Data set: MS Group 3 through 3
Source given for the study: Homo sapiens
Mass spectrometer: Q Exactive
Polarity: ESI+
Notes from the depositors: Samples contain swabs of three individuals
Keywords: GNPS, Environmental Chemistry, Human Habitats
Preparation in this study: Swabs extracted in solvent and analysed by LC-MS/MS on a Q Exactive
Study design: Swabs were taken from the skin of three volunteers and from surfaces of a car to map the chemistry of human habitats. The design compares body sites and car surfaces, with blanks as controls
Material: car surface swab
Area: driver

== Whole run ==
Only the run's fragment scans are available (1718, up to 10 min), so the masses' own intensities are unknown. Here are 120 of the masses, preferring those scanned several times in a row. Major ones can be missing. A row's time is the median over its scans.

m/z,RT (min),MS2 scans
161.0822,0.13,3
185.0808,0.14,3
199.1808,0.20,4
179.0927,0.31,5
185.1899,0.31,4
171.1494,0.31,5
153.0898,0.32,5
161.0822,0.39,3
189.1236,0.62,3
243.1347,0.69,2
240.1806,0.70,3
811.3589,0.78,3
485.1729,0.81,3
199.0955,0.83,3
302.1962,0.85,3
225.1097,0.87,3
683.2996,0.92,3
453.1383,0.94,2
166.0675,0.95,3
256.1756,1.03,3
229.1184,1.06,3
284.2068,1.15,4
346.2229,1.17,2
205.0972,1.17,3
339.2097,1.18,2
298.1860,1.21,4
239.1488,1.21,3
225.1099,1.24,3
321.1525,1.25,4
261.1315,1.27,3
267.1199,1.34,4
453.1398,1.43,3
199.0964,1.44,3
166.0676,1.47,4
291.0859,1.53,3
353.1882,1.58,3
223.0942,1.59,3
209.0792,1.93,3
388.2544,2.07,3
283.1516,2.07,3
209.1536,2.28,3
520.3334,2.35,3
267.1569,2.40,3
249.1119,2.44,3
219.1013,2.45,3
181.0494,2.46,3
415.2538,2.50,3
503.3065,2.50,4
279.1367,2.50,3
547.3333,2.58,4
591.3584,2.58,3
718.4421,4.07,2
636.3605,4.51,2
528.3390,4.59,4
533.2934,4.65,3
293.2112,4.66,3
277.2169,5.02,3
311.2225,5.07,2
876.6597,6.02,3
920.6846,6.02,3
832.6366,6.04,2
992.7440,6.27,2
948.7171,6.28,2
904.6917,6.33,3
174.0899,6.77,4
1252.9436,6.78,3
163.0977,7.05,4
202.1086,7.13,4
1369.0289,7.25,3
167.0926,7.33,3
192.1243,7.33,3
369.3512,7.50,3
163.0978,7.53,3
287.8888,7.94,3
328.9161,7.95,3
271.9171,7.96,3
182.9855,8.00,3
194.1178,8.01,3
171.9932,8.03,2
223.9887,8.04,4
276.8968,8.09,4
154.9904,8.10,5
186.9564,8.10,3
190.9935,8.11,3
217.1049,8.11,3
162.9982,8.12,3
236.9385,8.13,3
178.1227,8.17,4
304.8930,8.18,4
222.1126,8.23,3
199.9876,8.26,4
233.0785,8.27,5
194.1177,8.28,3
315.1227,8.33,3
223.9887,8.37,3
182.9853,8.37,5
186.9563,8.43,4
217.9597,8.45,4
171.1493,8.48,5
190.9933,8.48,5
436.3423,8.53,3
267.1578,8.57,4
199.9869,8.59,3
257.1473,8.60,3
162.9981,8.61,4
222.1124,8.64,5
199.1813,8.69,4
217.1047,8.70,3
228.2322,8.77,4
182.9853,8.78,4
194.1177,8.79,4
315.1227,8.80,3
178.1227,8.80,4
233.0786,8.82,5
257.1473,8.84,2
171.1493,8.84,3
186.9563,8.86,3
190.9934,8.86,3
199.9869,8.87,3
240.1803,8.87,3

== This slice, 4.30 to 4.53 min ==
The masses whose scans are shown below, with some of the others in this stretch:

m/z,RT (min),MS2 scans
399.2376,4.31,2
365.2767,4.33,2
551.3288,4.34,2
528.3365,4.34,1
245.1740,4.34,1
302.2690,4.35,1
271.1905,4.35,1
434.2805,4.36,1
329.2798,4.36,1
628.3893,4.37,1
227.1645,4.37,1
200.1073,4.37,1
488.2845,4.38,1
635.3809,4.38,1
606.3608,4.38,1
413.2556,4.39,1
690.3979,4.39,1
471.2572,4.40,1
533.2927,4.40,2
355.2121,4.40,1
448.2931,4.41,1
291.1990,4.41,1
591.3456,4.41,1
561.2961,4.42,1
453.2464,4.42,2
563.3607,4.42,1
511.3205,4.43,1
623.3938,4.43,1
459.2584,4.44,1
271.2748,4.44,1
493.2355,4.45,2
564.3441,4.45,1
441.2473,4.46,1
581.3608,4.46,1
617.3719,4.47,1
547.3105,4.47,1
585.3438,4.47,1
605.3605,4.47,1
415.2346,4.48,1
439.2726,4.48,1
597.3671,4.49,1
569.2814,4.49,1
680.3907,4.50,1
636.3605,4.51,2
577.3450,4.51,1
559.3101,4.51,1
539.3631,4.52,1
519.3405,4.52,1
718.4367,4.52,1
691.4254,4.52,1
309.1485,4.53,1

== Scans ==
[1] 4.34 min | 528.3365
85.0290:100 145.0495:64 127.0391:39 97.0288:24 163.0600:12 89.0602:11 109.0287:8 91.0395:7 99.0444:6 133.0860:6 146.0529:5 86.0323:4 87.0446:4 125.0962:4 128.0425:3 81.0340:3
C24H50NO11+; most likely C24H46O11 as [M+NH4]+. No structure assigned. Confidence 0.99.
Ranked candidates for C24H46O11 [M+NH4]+: CCCCCCCCCCCCOC1OC(COC2OC(CO)C(O)C(O)C2O)C(O)C(O)C1O 6%; CCCCCCCCCCCCOC1OC(CO)C(OC2OC(CO)C(O)C(O)C2O)C(O)C1O 4%; other 90%
Peaks: 85.0290 C4H5O2+; 89.0602 C4H9O2+; 91.0395 C3H7O3+; 97.0288 C5H5O2+; 99.0444 C5H7O2+; 109.0287 C6H5O2+; 127.0391 C6H7O3+; 145.0495 C6H9O4+; 163.0600 C6H11O5+

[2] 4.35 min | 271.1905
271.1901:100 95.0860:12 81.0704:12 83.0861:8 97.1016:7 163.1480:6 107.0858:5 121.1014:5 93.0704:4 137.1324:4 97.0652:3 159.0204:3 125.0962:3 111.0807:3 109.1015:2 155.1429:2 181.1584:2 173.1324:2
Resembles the [M+H-H2O]+ spectrum of Brassylic acid (O=C(O)CCCCCCCCCCCC(=O)O, m/z 227.1642); the precursor differs by +C2H4O. (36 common, 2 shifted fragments) Ion formula C15H27O4+.
Peaks: 81.0704 C6H9+; 83.0861 C6H11+; 93.0704 C7H9+; 95.0860 C7H11+; 97.0652 C6H9O+; 97.1016 C7H13+; 107.0858 C8H11+; 109.1015 C8H13+; 111.0807 C7H11O+; 121.1014 C9H13+; 125.0962 C8H13O+; 137.1324 C10H17+; 155.1429 C10H19O+; 163.1480 C12H19+; 173.1324 C13H17+; 181.1584 C12H21O+; 271.1901 C15H27O4+ precursor

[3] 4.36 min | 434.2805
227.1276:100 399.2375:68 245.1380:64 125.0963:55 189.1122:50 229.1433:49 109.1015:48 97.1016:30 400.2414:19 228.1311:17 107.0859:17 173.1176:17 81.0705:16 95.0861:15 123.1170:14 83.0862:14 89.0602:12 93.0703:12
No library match. No formula scored well. By mass alone: 173.1176 C9H17O3+, 125.0963 C8H13O+, 123.1170 C9H15+, 109.1015 C8H13+, 107.0859 C8H11+, 97.1016 C7H13+, 95.0861 C7H11+, 93.0703 C7H9+, 89.0602 C4H9O2+, 83.0862 C6H11+, 81.0705 C6H9+.

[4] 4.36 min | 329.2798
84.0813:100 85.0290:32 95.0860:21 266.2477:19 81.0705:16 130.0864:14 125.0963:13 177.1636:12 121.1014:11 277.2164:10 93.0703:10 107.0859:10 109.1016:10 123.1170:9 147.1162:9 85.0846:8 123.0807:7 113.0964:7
C18H37N2O3+; most likely C18H36N2O3 as [M+H]+. No structure assigned. Confidence 0.86. Class: Carboxylic acids and derivatives.
Ranked candidates for C18H36N2O3 [M+H]+: Lauroyl Lysine, CCCCCCCCCCCC(=O)NCCCCC(N)C(=O)O 26%; Lys-C12:0, CCCCCCCCCCCC(=O)NC(CCCCN)C(=O)O 8%; other 66%
Peaks: 81.0705 C6H9+; 84.0813 C5H10N+; 85.0290 C4H5O2+; 93.0703 C7H9+; 95.0860 C7H11+; 107.0859 C8H11+; 109.1016 C8H13+; 113.0964 C7H13O+; 121.1014 C9H13+; 123.0807 C8H11O+; 123.1170 C9H15+; 125.0963 C8H13O+; 130.0864 C6H12NO2+; 147.1162 C11H15+; 177.1636 C13H21+; 266.2477 C17H32NO+

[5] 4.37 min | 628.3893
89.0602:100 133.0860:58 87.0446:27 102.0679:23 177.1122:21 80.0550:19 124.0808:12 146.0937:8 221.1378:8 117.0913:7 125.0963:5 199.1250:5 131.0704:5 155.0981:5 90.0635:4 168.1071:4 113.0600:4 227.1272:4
Tentative composition C29H58NO13+. Confidence 0.66.
Peaks: 87.0446 C4H7O2+; 89.0602 C4H9O2+; 117.0913 C6H13O2+; 125.0963 C8H13O+; 131.0704 C6H11O3+; 221.1378 C10H21O5+

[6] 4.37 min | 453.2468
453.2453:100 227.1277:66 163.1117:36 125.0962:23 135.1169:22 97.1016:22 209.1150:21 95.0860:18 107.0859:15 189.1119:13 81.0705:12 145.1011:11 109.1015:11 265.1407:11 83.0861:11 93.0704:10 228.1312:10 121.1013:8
Possibly a dimer of the ion at 227.1277. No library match. No formula scored well. By mass alone: 145.1011 C11H13+, 135.1169 C10H15+, 125.0962 C8H13O+, 121.1013 C9H13+, 109.1015 C8H13+, 107.0859 C8H11+, 97.1016 C7H13+, 95.0860 C7H11+, 93.0704 C7H9+, 83.0861 C6H11+, 81.0705 C6H9+.

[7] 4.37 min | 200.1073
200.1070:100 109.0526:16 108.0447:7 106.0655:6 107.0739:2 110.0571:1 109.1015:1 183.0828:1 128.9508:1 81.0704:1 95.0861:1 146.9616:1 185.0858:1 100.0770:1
C13H14NO+; most likely C13H13NO as [M+H]+. No structure assigned. Confidence 1.00.
Ranked candidates for C13H13NO [M+H]+: p-(p-Toluidino)phenol, Cc1ccc(Nc2ccc(O)cc2)cc1 16%; 4-(2-methylanilino)phenol, Cc1ccccc1Nc1ccc(O)cc1 3%; other 81%
Peaks: 81.0704 C6H9+; 95.0861 C7H11+; 106.0655 C7H8N+; 107.0739 C7H9N+•; 108.0447 C6H6NO+; 109.0526 C6H7NO+•; 200.1070 C13H14NO+ precursor

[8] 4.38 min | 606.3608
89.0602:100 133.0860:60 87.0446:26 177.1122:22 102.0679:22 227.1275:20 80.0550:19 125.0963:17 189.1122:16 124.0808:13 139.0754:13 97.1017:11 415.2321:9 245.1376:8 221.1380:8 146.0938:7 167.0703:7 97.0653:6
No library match. Formula candidates: C33H52NO9+, score 0.09. By mass alone: 125.0963 C8H13O+, 97.1017 C7H13+, 97.0653 C6H9O+, 89.0602 C4H9O2+, 87.0446 C4H7O2+. Possible markers: 89.0602 (polyethylene glycol unit).

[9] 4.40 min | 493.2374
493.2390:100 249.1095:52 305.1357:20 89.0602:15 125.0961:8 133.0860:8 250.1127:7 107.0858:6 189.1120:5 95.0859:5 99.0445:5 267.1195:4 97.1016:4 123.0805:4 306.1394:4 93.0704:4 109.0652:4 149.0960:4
C24H38NaO9+; most likely C24H38O9 as [M+Na]+. No structure assigned. Confidence 0.84.
Peaks: 89.0602 C4H9O2+; 93.0704 C7H9+; 95.0859 C7H11+; 97.1016 C7H13+; 99.0445 C5H7O2+; 107.0858 C8H11+; 109.0652 C7H9O+; 123.0805 C8H11O+; 125.0961 C8H13O+; 149.0960 C10H13O+; 189.1120 C9H17O4+; 249.1095 C12H18NaO4+; 267.1195 C12H20NaO5+; 305.1357 C15H22NaO5+; 493.2390 C24H38NaO9+ precursor

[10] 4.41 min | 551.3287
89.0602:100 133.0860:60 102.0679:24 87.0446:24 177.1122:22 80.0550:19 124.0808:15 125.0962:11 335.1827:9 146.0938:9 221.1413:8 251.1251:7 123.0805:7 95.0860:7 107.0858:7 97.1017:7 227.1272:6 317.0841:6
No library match. No formula scored well. By mass alone: 125.0962 C8H13O+, 107.0858 C8H11+, 97.1017 C7H13+, 95.0860 C7H11+, 89.0602 C4H9O2+, 87.0446 C4H7O2+. Possible markers: 89.0602 (polyethylene glycol unit).

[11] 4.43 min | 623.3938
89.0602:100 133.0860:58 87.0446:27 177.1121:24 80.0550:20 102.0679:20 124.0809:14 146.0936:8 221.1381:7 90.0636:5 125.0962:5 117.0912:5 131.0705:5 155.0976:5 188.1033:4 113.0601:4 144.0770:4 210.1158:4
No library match. No formula scored well. By mass alone: 125.0962 C8H13O+, 89.0602 C4H9O2+, 87.0446 C4H7O2+. Possible markers: 89.0602 (polyethylene glycol unit).

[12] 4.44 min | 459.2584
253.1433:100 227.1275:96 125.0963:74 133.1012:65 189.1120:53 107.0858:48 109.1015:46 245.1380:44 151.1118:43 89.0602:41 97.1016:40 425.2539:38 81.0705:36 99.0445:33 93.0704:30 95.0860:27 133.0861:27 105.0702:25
Ion formula C23H39O9+; adduct and structure open. Confidence 0.96.
Peaks: 81.0705 C6H9+; 89.0602 C4H9O2+; 93.0704 C7H9+; 95.0860 C7H11+; 97.1016 C7H13+; 99.0445 C5H7O2+; 105.0702 C8H9+; 107.0858 C8H11+; 109.1015 C8H13+; 125.0963 C8H13O+; 151.1118 C10H15O+; 189.1120 C9H17O4+; 227.1275 C12H19O4+; 245.1380 C12H21O5+; 253.1433 C14H21O4+

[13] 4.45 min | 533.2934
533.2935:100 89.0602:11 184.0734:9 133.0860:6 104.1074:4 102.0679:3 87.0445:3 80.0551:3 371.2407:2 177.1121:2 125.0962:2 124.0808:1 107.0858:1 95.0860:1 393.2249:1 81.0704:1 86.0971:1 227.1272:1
Comes out with scan 1, and together they fit one molecule, C24H46O11, as [M+NH4]+ there and [M+Na]+ here. Going by this scan only: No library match. No formula scored well. Neutral losses: C6H10O5 to 371.2407. By mass alone: 125.0962 C8H13O+, 107.0858 C8H11+, 104.1074 C5H14NO+, 95.0860 C7H11+, 89.0602 C4H9O2+, 87.0445 C4H7O2+, 86.0971 C5H12N+, 81.0704 C6H9+. Possible markers: 104.1074 (choline), 89.0602 (polyethylene glycol unit).

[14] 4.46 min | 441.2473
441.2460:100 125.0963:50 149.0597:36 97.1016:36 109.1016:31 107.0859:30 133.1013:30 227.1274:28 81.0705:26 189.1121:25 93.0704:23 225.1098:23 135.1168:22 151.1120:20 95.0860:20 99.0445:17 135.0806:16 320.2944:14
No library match. Formula candidates: C23H37O8+, score 0.65. Under C23H37O8+: assigned product ions: 227.1274 C12H19O4+, 189.1121 C9H17O4+, 151.1120 C10H15O+, 149.0597 C9H9O2+, 135.1168 C10H15+, 135.0806 C9H11O+, 125.0963 C8H13O+, 109.1016 C8H13+, 107.0859 C8H11+, 99.0445 C5H7O2+, 97.1016 C7H13+, 95.0860 C7H11+, 93.0704 C7H9+, 81.0705 C6H9+.

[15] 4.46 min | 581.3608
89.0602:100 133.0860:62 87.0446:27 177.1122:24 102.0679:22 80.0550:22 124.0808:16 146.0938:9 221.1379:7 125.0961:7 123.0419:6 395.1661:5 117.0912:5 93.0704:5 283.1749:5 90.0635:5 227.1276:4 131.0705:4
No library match. No formula scored well. By mass alone: 117.0912 C6H13O2+, 93.0704 C7H9+, 89.0602 C4H9O2+, 87.0446 C4H7O2+. Possible markers: 89.0602 (polyethylene glycol unit).

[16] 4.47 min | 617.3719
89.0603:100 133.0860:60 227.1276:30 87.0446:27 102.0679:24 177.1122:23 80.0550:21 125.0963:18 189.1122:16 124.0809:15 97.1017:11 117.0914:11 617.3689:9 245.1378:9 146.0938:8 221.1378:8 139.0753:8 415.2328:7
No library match. Formula candidates: C32H57O9S+, score 0.56. If right, neutral C32H56O9S, [M+H]+. Under C32H57O9S+: peaks explained: 415.2328 C21H35O8+, 245.1378 C12H21O5+, 227.1276 C12H19O4+, 189.1122 C9H17O4+, 139.0753 C8H11O2+, 125.0963 C8H13O+, 117.0914 C6H13O2+, 97.1017 C7H13+, 87.0446 C4H7O2+.

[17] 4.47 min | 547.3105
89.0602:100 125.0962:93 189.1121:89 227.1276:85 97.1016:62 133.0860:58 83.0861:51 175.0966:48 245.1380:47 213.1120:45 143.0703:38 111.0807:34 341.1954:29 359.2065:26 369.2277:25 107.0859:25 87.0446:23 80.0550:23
Tentative composition C27H47O11+.
Peaks: 83.0861 C6H11+; 87.0446 C4H7O2+; 89.0602 C4H9O2+; 97.1016 C7H13+; 107.0859 C8H11+; 111.0807 C7H11O+; 125.0962 C8H13O+; 143.0703 C7H11O3+; 175.0966 C8H15O4+; 189.1121 C9H17O4+; 213.1120 C11H17O4+; 227.1276 C12H19O4+; 245.1380 C12H21O5+; 341.1954 C18H29O6+; 359.2065 C18H31O7+; 369.2277 C20H33O6+

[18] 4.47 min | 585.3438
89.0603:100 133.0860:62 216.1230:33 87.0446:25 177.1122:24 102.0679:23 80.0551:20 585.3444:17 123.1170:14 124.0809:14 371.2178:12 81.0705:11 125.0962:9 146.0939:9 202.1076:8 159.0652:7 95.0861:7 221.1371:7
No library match. No formula scored well. By mass alone: 125.0962 C8H13O+, 123.1170 C9H15+, 95.0861 C7H11+, 89.0603 C4H9O2+, 87.0446 C4H7O2+, 81.0705 C6H9+. Possible markers: 89.0603 (polyethylene glycol unit).

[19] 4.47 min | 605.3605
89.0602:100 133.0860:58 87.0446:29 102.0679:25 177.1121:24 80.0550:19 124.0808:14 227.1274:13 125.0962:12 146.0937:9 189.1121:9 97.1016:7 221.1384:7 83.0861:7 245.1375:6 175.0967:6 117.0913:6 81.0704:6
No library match. No formula scored well. By mass alone: 125.0962 C8H13O+, 117.0913 C6H13O2+, 97.1016 C7H13+, 89.0602 C4H9O2+, 87.0446 C4H7O2+, 83.0861 C6H11+, 81.0704 C6H9+. Possible markers: 89.0602 (polyethylene glycol unit).

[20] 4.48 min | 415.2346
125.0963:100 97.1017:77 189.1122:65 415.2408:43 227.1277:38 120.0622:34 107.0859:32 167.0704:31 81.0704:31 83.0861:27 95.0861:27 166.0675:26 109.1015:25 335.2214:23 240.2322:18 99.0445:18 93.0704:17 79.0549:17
C21H35O8+; most likely C21H34O8 as [M+H]+. No structure assigned. Confidence 0.74.
Peaks: 79.0549 C6H7+; 81.0704 C6H9+; 83.0861 C6H11+; 93.0704 C7H9+; 95.0861 C7H11+; 97.1017 C7H13+; 99.0445 C5H7O2+; 107.0859 C8H11+; 109.1015 C8H13+; 125.0963 C8H13O+; 167.0704 C9H11O3+; 189.1122 C9H17O4+; 227.1277 C12H19O4+; 335.2214 C20H31O4+

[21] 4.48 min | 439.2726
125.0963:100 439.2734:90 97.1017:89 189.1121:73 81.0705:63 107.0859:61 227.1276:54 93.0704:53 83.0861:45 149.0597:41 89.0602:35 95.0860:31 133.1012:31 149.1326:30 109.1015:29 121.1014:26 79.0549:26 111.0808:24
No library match. Formula candidates: C21H43O7S+, score 0.81. If right, neutral C21H42O7S, [M+H]+. Under C21H43O7S+: fragment formulas: 227.1276 C12H19O4+, 189.1121 C9H17O4+, 149.1326 C11H17+, 149.0597 C9H9O2+, 125.0963 C8H13O+, 121.1014 C9H13+, 111.0808 C7H11O+, 109.1015 C8H13+, 107.0859 C8H11+, 97.1017 C7H13+, 95.0860 C7H11+, 93.0704 C7H9+, 89.0602 C4H9O2+, 83.0861 C6H11+, 81.0705 C6H9+, 79.0549 C6H7+.

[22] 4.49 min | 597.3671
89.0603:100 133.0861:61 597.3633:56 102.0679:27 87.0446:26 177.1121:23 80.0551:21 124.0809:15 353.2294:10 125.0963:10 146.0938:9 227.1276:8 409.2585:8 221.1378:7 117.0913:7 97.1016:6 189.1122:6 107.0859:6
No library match. No formula scored well. By mass alone: 125.0963 C8H13O+, 117.0913 C6H13O2+, 107.0859 C8H11+, 97.1016 C7H13+, 89.0603 C4H9O2+, 87.0446 C4H7O2+. Possible markers: 89.0603 (polyethylene glycol unit).

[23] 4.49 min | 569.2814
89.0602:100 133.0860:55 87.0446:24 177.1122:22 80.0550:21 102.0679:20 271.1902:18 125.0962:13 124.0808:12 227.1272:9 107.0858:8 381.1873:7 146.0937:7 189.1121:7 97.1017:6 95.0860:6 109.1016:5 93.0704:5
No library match. Formula candidates: C25H45O14+, score 0.62. If right, neutral C25H44O14, [M+H]+. Under C25H45O14+: fragment formulas: 271.1902 C15H27O4+, 227.1272 C12H19O4+, 189.1121 C9H17O4+, 125.0962 C8H13O+, 109.1016 C8H13+, 107.0858 C8H11+, 97.1017 C7H13+, 95.0860 C7H11+, 93.0704 C7H9+, 89.0602 C4H9O2+, 87.0446 C4H7O2+.

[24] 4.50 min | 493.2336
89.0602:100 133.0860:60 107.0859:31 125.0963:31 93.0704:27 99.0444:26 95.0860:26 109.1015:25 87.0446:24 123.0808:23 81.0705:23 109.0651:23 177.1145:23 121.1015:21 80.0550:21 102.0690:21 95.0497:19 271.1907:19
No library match. Formula candidates: C28H33N2O6+, score 0.24. By mass alone: 125.0963 C8H13O+, 123.0808 C8H11O+, 121.1015 C9H13+, 109.1015 C8H13+, 109.0651 C7H9O+, 107.0859 C8H11+, 99.0444 C5H7O2+, 95.0860 C7H11+, 95.0497 C6H7O+, 93.0704 C7H9+, 89.0602 C4H9O2+, 87.0446 C4H7O2+, 81.0705 C6H9+. Possible markers: 89.0602 (polyethylene glycol unit).

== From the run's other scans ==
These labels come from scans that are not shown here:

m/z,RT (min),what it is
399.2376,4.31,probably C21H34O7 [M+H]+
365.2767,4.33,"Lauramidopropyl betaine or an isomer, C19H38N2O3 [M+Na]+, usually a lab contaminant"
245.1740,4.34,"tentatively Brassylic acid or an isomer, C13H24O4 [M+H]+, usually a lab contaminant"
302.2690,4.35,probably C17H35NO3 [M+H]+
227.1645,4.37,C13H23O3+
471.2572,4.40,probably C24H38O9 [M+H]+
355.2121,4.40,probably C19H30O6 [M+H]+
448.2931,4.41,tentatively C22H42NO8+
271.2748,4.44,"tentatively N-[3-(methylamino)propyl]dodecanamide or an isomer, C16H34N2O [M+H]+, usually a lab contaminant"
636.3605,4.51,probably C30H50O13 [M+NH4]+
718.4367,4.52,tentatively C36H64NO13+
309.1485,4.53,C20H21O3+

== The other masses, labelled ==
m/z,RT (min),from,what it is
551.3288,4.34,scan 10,unlabelled
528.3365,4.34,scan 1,probably C24H46O11 [M+NH4]+
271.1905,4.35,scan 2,C15H27O4+
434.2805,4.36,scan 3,unlabelled
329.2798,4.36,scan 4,probably C18H36N2O3 [M+H]+
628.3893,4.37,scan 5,tentatively C29H58NO13+
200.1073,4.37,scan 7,probably C13H13NO [M+H]+
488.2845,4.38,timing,probably [M+NH4]+ of the molecule that gives 471.2572 (C24H38O9)
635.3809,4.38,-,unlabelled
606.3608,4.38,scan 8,unlabelled
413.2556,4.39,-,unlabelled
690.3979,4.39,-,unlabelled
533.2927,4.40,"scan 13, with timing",probably [M+Na]+ of the molecule that gives 528.3365 (C24H46O11)
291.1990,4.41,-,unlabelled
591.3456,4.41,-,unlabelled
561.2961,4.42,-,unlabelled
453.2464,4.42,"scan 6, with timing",probably [M+H-H2O]+ of the molecule that gives 471.2572 (C24H38O9)
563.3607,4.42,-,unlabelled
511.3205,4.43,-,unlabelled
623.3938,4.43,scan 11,unlabelled
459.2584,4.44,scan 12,C23H39O9+
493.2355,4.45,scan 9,probably C24H38O9 [M+Na]+
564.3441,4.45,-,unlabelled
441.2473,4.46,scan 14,unlabelled
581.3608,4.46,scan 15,unlabelled
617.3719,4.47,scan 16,unlabelled
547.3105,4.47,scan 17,tentatively C27H47O11+
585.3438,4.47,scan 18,unlabelled
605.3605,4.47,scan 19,unlabelled
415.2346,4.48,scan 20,probably C21H34O8 [M+H]+
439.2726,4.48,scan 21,unlabelled
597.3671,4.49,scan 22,unlabelled
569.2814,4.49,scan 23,unlabelled
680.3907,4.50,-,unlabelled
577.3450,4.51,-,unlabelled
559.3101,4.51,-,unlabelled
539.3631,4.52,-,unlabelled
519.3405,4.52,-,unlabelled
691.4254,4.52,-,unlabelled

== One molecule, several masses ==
- At 4.34 min, 2 masses probably come from one molecule, C24H46O11: 528.3365 [M+NH4]+ and 533.2927 [M+Na]+.
- At 4.40 min, 3 masses probably come from one molecule, C24H38O9: 471.2572 [M+H]+, 488.2845 [M+NH4]+ and 453.2464 [M+H-H2O]+.